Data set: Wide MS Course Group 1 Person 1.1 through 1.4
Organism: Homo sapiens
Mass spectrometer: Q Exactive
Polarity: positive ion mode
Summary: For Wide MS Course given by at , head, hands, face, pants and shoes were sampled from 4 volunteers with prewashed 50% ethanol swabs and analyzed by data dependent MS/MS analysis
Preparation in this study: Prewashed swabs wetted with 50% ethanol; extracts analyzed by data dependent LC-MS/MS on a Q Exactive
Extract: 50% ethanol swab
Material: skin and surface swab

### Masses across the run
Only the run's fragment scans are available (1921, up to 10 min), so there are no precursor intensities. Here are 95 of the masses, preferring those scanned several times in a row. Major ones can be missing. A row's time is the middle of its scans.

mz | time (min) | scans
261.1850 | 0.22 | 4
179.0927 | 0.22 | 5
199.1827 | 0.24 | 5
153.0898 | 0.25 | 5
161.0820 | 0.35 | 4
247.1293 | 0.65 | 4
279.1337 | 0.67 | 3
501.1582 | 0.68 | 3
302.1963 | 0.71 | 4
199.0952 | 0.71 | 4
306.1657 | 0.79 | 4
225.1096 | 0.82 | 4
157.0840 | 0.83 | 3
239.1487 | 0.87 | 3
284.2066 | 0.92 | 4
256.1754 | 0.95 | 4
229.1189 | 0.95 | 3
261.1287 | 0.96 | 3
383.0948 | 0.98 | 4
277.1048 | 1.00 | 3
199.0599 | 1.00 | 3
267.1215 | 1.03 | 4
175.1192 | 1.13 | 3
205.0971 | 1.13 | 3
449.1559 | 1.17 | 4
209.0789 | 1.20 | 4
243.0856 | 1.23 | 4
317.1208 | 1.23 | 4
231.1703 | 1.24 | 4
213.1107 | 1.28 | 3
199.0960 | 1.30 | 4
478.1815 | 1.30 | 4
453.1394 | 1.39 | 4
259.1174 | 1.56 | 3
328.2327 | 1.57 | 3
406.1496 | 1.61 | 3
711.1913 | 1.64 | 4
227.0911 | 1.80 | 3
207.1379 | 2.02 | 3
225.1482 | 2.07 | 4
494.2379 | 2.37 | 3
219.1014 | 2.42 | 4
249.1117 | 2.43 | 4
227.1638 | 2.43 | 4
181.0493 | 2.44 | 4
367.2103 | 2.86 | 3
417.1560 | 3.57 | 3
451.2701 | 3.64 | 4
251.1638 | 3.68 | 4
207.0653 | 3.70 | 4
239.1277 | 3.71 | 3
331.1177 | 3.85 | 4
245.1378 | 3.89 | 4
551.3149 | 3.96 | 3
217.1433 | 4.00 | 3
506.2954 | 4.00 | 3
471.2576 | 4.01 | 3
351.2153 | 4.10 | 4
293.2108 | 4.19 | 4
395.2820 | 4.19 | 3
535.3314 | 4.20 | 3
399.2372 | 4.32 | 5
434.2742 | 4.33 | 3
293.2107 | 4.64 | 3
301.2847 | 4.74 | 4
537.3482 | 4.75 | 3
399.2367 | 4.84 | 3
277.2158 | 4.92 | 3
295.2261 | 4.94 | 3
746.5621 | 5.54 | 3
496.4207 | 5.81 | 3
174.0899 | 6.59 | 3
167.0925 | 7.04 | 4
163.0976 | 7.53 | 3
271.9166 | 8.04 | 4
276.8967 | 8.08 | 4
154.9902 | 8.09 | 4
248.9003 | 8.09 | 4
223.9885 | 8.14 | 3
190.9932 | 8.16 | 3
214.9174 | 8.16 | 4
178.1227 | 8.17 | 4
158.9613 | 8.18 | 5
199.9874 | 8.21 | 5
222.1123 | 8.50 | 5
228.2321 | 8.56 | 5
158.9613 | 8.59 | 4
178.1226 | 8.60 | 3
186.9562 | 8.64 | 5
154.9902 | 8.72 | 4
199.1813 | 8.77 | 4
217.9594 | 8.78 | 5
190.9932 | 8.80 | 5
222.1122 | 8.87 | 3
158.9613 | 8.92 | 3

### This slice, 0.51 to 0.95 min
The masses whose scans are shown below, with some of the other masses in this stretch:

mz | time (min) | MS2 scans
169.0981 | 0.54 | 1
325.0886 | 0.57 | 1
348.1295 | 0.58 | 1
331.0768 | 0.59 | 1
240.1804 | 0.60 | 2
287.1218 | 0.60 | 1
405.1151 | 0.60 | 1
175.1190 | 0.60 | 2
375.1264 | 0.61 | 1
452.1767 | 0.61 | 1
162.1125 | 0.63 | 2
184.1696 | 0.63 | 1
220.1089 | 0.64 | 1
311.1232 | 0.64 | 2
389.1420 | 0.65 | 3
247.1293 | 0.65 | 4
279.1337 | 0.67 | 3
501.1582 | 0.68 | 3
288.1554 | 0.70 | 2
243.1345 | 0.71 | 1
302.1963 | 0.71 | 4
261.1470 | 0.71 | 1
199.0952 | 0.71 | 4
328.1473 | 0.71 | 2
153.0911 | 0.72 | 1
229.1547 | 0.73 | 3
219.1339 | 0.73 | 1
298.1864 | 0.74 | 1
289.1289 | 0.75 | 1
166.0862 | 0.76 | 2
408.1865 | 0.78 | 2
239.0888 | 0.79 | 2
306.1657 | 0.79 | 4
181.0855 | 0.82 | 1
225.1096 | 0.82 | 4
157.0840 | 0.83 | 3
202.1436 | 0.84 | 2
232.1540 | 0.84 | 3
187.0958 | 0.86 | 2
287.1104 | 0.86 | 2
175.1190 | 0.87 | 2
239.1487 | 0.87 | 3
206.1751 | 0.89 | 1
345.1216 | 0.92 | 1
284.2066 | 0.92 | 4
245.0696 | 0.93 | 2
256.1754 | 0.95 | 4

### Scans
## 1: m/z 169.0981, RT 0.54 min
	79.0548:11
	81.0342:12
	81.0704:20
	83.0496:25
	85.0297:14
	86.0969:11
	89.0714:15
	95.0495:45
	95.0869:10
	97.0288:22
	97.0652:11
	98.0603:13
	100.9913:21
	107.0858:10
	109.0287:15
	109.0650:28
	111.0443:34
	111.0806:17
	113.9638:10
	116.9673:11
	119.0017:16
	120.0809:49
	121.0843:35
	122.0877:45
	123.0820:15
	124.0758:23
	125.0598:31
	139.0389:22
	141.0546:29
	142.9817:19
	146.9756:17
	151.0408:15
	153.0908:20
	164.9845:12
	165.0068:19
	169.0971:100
Neutral losses: CH3NO to 124.0758. Fragments with one fitting formula: 125.0598 C7H9O2+, 124.0758 C7H10NO+, 120.0809 C8H10N+, 111.0806 C7H11O+, 111.0443 C6H7O2+, 109.0650 C7H9O+, 109.0287 C6H5O2+, 107.0858 C8H11+, 98.0603 C5H8NO+, 97.0652 C6H9O+, 97.0288 C5H5O2+, 95.0495 C6H7O+, 89.0714 C3H9N2O+, 86.0969 C5H12N+, 83.0496 C5H7O+, 81.0704 C6H9+, 79.0548 C6H7+. Commonly read as 120.0809 (phenylalanine immonium), 86.0969 (leucine or isoleucine immonium), though other structures fit. No formula scored well. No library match.

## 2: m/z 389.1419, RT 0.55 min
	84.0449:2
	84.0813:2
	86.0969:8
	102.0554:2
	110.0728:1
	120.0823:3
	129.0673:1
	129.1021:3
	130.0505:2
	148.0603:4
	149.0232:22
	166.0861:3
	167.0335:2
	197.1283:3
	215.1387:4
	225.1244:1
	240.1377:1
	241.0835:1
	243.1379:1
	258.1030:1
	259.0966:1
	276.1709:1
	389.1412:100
Fragments with one fitting formula: 130.0505 C5H8NO3+, 129.1021 C6H13N2O+, 102.0554 C4H8NO2+, 86.0969 C5H12N+, 84.0813 C5H10N+, 84.0449 C4H6NO+. Commonly read as 86.0969 (leucine or isoleucine immonium), though other structures fit. No formula scored well. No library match.

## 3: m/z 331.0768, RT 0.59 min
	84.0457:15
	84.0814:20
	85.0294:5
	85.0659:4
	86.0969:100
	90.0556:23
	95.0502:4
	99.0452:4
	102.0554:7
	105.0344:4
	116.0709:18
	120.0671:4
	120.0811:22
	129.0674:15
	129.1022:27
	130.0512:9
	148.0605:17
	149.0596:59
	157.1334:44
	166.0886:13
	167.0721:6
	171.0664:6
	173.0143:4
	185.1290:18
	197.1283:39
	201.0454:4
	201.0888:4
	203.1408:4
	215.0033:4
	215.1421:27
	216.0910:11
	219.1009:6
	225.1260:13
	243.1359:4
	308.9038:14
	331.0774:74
Fragments with one fitting formula: 171.0664 C9H7N4+, 148.0605 C5H10NO4+, 129.1022 C6H13N2O+, 120.0811 C8H10N+, 116.0709 C5H10NO2+, 102.0554 C4H8NO2+, 90.0556 C3H8NO2+, 86.0969 C5H12N+, 84.0814 C5H10N+. Commonly read as 120.0811 (phenylalanine immonium), 86.0969 (leucine or isoleucine immonium), 84.0814 (lysine or pipecolate immonium), though other structures fit. No formula scored well. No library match.

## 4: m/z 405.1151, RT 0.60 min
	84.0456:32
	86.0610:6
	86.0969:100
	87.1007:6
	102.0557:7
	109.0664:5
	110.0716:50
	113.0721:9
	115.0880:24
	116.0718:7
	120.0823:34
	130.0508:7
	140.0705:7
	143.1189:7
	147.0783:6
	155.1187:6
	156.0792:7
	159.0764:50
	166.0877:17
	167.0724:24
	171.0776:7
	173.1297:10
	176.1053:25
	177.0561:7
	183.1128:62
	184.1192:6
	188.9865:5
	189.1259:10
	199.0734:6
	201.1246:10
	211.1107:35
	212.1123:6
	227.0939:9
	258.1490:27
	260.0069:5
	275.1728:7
Fragments with one fitting formula: 159.0764 C6H11N2O3+, 140.0705 C7H10NO2+, 110.0716 C5H8N3+, 86.0969 C5H12N+. Commonly read as 110.0716 (histidine immonium), 86.0969 (leucine or isoleucine immonium), though other structures fit. No formula scored well. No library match.

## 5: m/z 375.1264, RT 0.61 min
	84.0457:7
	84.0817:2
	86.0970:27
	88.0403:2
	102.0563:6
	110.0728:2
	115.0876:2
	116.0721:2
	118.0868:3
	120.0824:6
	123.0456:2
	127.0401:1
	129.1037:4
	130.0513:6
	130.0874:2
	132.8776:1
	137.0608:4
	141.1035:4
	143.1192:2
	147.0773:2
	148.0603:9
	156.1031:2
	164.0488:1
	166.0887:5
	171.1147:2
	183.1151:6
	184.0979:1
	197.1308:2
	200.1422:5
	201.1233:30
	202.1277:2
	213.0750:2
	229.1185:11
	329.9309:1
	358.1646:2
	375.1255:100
Fragments with one fitting formula: 118.0868 C5H12NO2+, 86.0970 C5H12N+. Commonly read as 86.0970 (leucine or isoleucine immonium), though other structures fit. No formula scored well. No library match.

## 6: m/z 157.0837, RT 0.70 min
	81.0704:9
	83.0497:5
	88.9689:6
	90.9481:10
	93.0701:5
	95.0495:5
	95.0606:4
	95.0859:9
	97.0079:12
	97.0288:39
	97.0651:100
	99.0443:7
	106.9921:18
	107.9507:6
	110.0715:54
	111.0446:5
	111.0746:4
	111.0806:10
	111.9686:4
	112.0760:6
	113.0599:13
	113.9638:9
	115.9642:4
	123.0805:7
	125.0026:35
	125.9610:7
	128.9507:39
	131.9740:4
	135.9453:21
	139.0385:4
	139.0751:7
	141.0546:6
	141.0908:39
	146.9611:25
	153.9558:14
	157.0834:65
Best ion formula, uncertain: C6H14NaO3+. This spectrum alone may not be enough to confirm it. Much of the strong signal is not assigned to this ion.

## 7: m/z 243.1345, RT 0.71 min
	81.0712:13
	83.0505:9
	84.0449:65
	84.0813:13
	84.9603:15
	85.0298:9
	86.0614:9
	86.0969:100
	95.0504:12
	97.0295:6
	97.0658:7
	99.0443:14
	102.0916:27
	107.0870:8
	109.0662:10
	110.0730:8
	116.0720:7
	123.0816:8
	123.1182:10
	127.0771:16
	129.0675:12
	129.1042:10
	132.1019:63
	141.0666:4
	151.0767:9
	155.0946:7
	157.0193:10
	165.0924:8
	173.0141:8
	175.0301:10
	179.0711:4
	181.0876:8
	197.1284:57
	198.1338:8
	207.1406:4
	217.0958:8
Best ion formula, uncertain: C11H19N2O4+. A better scan would help confirm this.
Assigned peaks: 197.1284 = C10H17N2O2+ (CH2O2 lost); 179.0711 = C10H11O3+; 141.0666 = C6H9N2O2+; 132.1019 = C6H14NO2+; 102.0916 = C5H12NO+; 99.0443 = C5H7O2+; 97.0658 = C6H9O+; 86.0969 = C5H12N+; 84.0813 = C5H10N+; 84.0449 = C4H6NO+

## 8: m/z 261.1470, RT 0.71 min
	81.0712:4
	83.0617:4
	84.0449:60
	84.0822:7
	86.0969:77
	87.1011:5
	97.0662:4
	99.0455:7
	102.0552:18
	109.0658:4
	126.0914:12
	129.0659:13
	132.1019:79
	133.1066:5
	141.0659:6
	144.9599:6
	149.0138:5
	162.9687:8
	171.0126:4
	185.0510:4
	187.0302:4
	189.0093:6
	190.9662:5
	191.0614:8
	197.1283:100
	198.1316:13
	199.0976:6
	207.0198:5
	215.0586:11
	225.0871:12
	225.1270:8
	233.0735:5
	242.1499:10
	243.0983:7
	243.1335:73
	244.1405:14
Fragments with one fitting formula: 126.0914 C7H12NO+, 86.0969 C5H12N+, 84.0449 C4H6NO+. Commonly read as 86.0969 (leucine or isoleucine immonium), 84.0449 (glutamate or glutamine fragment), though other structures fit. No formula scored well. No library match.

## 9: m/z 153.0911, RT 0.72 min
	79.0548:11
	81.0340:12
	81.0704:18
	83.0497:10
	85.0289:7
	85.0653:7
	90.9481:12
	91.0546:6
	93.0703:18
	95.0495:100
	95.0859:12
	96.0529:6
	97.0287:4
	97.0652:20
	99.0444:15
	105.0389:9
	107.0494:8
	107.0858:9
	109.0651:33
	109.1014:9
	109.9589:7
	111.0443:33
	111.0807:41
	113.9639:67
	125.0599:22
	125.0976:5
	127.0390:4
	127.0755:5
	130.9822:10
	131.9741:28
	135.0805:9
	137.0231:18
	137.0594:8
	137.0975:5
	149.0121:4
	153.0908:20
C9H13O2+; most likely C9H12O2 as [M+H]+. No structure assigned.
Assigned peaks: 153.0908 = C9H13O2+ (precursor); 137.0594 = C8H9O2+ (CH4 lost); 135.0805 = C9H11O+ (H2O lost); 127.0755 = C7H11O2+ (C2H2 lost); 125.0599 = C7H9O2+ (C2H4 lost); 111.0807 = C7H11O+ (C2H2O lost); 111.0443 = C6H7O2+ (C3H6 lost); 109.1014 = C8H13+ (CO2 lost); 109.0651 = C7H9O+ (C2H4O lost); 107.0858 = C8H11+ (CH2O2 lost); 107.0494 = C7H7O+ (C2H6O lost); 99.0444 = C5H7O2+ (C4H6 lost); 97.0652 = C6H9O+ (C3H4O lost); 97.0287 = C5H5O2+ (C4H8 lost); 95.0859 = C7H11+ (C2H2O2 lost); 95.0495 = C6H7O+ (C3H6O lost); 93.0703 = C7H9+ (C2H4O2 lost); 91.0546 = C7H7+ (C2H6O2 lost); 85.0653 = C5H9O+ (C4H4O lost); 85.0289 = C4H5O2+ (C5H8 lost); 83.0497 = C5H7O+ (C4H6O lost); 81.0704 = C6H9+ (C3H4O2 lost); 81.0340 = C5H5O+ (C4H8O lost); 79.0548 = C6H7+ (C3H6O2 lost)

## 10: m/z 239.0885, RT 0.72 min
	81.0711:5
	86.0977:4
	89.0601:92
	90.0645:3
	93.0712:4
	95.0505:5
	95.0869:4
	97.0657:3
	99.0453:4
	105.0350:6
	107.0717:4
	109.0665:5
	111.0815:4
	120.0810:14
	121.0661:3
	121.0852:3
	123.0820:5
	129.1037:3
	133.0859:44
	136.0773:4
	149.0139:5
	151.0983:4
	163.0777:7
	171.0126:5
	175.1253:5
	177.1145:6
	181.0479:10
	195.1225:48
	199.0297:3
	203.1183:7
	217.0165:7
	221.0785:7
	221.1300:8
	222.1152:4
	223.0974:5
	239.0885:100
Fragments with one fitting formula: 133.0859 C6H13O3+, 89.0601 C4H9O2+. Commonly read as 133.0859 (polyethylene glycol unit), 89.0601 (polyethylene glycol unit), though other structures fit. No formula scored well. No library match.

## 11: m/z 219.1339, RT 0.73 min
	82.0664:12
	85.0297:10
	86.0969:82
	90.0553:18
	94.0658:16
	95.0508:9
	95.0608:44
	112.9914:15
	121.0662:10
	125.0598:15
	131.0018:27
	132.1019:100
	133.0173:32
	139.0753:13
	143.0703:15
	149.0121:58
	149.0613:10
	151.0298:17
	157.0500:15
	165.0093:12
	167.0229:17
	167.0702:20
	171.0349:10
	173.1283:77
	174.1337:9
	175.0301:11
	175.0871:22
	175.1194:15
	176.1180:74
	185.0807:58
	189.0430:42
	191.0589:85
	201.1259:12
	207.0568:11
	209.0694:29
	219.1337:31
Tentatively Serylleucine, CC(C)CC(NC(=O)C(N)CO)C(=O)O or a related isomer (C9H18N2O4, [M+H]+). Much of the strong signal is not assigned to this ion.

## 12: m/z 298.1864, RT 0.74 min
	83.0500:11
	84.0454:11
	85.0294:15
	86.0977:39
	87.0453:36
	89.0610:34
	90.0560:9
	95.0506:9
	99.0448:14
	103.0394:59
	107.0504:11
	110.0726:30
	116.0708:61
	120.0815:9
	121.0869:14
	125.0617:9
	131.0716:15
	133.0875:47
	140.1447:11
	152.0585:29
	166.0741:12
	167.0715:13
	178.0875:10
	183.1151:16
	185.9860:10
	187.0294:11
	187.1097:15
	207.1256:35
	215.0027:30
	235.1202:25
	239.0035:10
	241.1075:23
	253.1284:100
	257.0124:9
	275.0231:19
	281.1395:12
Neutral losses: C2H7N to 253.1284. No formula scored well. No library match.

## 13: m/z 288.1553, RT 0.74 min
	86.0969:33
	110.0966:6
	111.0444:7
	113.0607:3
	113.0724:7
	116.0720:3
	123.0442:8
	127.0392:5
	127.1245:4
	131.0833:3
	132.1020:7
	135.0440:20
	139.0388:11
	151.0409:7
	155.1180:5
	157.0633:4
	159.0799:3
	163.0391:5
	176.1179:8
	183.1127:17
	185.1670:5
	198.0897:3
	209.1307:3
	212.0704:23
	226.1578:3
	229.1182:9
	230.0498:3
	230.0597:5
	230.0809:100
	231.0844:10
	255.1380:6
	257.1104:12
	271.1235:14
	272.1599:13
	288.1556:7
Best ion formula, uncertain: C12H22N3O5+. This ion alone may not settle the call. Much of the strong signal is not assigned to this ion.

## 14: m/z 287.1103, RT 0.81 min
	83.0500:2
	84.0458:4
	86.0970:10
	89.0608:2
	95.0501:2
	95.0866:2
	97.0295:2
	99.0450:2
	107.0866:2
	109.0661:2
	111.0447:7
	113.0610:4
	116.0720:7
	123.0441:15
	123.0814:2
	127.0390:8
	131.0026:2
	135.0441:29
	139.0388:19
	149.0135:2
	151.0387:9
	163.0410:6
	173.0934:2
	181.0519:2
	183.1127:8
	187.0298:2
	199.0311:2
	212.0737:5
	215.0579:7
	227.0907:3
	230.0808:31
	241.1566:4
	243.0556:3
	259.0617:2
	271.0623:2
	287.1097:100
Neutral losses: C2H4O2 to 227.0907. Fragments with one fitting formula: 123.0441 C7H7O2+, 86.0970 C5H12N+. Commonly read as 86.0970 (leucine or isoleucine immonium), though other structures fit. No formula scored well. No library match.

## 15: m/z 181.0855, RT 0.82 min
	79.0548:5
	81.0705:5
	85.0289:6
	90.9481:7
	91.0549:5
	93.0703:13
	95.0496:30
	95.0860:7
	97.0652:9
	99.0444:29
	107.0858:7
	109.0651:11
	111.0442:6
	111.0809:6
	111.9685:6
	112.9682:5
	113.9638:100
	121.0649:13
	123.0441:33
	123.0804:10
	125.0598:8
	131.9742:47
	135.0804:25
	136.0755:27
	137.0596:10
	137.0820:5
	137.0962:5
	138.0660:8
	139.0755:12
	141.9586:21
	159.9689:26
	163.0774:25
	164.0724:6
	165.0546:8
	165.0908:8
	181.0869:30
Best ion formula, uncertain: C10H13O3+.

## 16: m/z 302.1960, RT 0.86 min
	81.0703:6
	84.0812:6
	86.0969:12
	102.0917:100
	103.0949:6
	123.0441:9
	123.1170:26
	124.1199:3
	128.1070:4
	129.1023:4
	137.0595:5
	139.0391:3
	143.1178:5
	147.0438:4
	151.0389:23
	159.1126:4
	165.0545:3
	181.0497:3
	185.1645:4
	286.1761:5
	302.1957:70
Likely CC1(C)CC(OC(=O)CCC(=O)O)CC(C)(C)N1CCO (C15H27NO5, [M+H]+).
Chance of each structure for C15H27NO5 [M+H]+: CC1(C)CC(OC(=O)CCC(=O)O)CC(C)(C)N1CCO 71%; other 29%
Assigned peaks: 302.1957 = C15H28NO5+ (precursor); 151.0389 = C8H7O3+; 137.0595 = C8H9O2+; 128.1070 = C7H14NO+; 123.1170 = C9H15+; 123.0441 = C7H7O2+; 102.0917 = C5H12NO+; 86.0969 = C5H12N+; 84.0812 = C5H10N+ tetrahydropyridinium (piperidine type); 81.0703 = C6H9+

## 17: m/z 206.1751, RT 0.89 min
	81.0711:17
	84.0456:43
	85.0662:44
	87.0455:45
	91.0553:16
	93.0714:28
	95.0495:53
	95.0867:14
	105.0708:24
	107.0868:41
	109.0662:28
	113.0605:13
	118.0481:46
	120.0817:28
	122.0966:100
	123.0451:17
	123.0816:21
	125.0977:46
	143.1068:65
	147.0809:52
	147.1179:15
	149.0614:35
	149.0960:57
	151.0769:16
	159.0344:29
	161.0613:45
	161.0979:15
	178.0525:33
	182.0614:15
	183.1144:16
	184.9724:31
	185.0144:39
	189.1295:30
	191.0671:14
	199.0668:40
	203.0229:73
Best ion formula, uncertain: C10H24NO3+. Much of the strong signal is not assigned to this ion.

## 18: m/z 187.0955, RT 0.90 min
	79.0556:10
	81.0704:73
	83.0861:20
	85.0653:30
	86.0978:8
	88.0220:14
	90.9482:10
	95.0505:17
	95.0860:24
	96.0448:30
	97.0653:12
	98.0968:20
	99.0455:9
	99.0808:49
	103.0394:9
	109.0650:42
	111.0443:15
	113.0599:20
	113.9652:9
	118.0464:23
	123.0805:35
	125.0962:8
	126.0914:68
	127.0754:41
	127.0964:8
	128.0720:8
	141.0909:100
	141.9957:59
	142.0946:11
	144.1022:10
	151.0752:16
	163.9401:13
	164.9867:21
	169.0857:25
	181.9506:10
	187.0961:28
C9H15O4+; most likely C9H14O4 as [M+H]+. No structure assigned.
Assigned peaks: 187.0961 = C9H15O4+ (precursor); 169.0857 = C9H13O3+ (H2O lost); 151.0752 = C9H11O2+ (2 H2O lost); 141.0909 = C8H13O2+ (CH2O2 lost); 127.0754 = C7H11O2+ (C2H4O2 lost); 125.0962 = C8H13O+ (CH2O3 lost); 123.0805 = C8H11O+ (CH2O2 + H2O lost); 113.0599 = C6H9O2+ (C3H6O2 lost); 111.0443 = C6H7O2+ (C3H8O2 lost); 109.0650 = C7H9O+ (C2H6O3 lost); 103.0394 = C4H7O3+ (C5H8O lost); 99.0808 = C6H11O+ (C3H4O3 lost); 97.0653 = C6H9O+ (C3H6O3 lost); 95.0860 = C7H11+ (C2H4O4 lost); 85.0653 = C5H9O+; 83.0861 = C6H11+; 81.0704 = C6H9+

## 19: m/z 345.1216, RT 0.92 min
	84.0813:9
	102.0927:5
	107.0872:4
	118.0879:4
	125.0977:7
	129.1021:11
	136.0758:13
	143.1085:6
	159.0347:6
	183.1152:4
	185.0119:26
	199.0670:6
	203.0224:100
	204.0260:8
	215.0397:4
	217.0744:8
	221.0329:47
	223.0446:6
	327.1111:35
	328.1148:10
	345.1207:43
Neutral losses: H2O to 327.1111. Fragments with one fitting formula: 136.0758 C8H10NO+, 129.1021 C6H13N2O+, 84.0813 C5H10N+. No formula scored well. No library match.

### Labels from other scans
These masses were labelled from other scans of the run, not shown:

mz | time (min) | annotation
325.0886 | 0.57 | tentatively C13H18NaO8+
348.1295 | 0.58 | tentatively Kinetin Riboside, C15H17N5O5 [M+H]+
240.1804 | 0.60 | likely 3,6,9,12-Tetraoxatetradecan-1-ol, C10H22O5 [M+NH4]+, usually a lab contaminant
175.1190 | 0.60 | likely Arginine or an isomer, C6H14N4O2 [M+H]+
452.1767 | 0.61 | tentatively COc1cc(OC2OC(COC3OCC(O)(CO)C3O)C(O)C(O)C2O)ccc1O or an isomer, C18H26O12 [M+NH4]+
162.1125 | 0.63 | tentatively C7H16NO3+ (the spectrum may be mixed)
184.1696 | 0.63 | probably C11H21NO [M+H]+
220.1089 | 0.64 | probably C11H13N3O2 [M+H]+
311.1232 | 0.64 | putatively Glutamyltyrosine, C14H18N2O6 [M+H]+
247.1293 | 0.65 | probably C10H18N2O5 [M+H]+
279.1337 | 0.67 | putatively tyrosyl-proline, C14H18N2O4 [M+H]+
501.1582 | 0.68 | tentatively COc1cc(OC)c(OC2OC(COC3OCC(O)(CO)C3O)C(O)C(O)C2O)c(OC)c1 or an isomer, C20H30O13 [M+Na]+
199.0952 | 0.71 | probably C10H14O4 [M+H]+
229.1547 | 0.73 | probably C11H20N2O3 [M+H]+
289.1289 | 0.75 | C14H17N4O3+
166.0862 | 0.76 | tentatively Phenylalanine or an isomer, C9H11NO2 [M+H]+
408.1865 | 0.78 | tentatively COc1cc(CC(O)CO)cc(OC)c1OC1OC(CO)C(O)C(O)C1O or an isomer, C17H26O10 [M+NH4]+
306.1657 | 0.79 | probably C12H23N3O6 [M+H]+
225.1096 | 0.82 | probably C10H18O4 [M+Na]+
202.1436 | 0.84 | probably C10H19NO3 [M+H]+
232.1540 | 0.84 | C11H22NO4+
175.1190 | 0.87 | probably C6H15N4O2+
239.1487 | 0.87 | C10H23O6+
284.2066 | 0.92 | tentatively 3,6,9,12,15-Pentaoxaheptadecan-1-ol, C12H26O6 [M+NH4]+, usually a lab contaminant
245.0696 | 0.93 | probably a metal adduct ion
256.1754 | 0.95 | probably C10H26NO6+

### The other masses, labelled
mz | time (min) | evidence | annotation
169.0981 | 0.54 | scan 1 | unlabelled
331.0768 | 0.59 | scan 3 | unlabelled
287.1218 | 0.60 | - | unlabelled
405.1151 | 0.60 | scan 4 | unlabelled
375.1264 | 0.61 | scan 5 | unlabelled
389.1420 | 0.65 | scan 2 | unlabelled
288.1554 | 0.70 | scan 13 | tentatively C12H22N3O5+ (the spectrum may be mixed)
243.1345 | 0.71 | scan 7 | tentatively C11H19N2O4+
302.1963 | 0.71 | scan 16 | likely CC1(C)CC(OC(=O)CCC(=O)O)CC(C)(C)N1CCO, C15H27NO5 [M+H]+, usually a lab contaminant
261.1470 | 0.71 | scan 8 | unlabelled
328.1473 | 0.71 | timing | probably [M+Na]+ of the molecule that gives 306.1657 (C12H23N3O6)
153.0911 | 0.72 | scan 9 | probably C9H12O2 [M+H]+
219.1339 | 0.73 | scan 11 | tentatively Serylleucine or an isomer, C9H18N2O4 [M+H]+ (the spectrum may be mixed)
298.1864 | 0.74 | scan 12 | unlabelled
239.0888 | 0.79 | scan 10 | unlabelled
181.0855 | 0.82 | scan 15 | tentatively C10H13O3+
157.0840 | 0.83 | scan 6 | tentatively C6H14NaO3+ (the spectrum may be mixed)
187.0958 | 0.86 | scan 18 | probably C9H14O4 [M+H]+
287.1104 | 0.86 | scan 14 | unlabelled
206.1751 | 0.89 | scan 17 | tentatively C10H24NO3+ (the spectrum may be mixed)
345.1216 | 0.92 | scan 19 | unlabelled

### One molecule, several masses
- At 0.79 min, 2 masses probably come from one molecule, C12H23N3O6: 306.1657 [M+H]+ and 328.1473 [M+Na]+.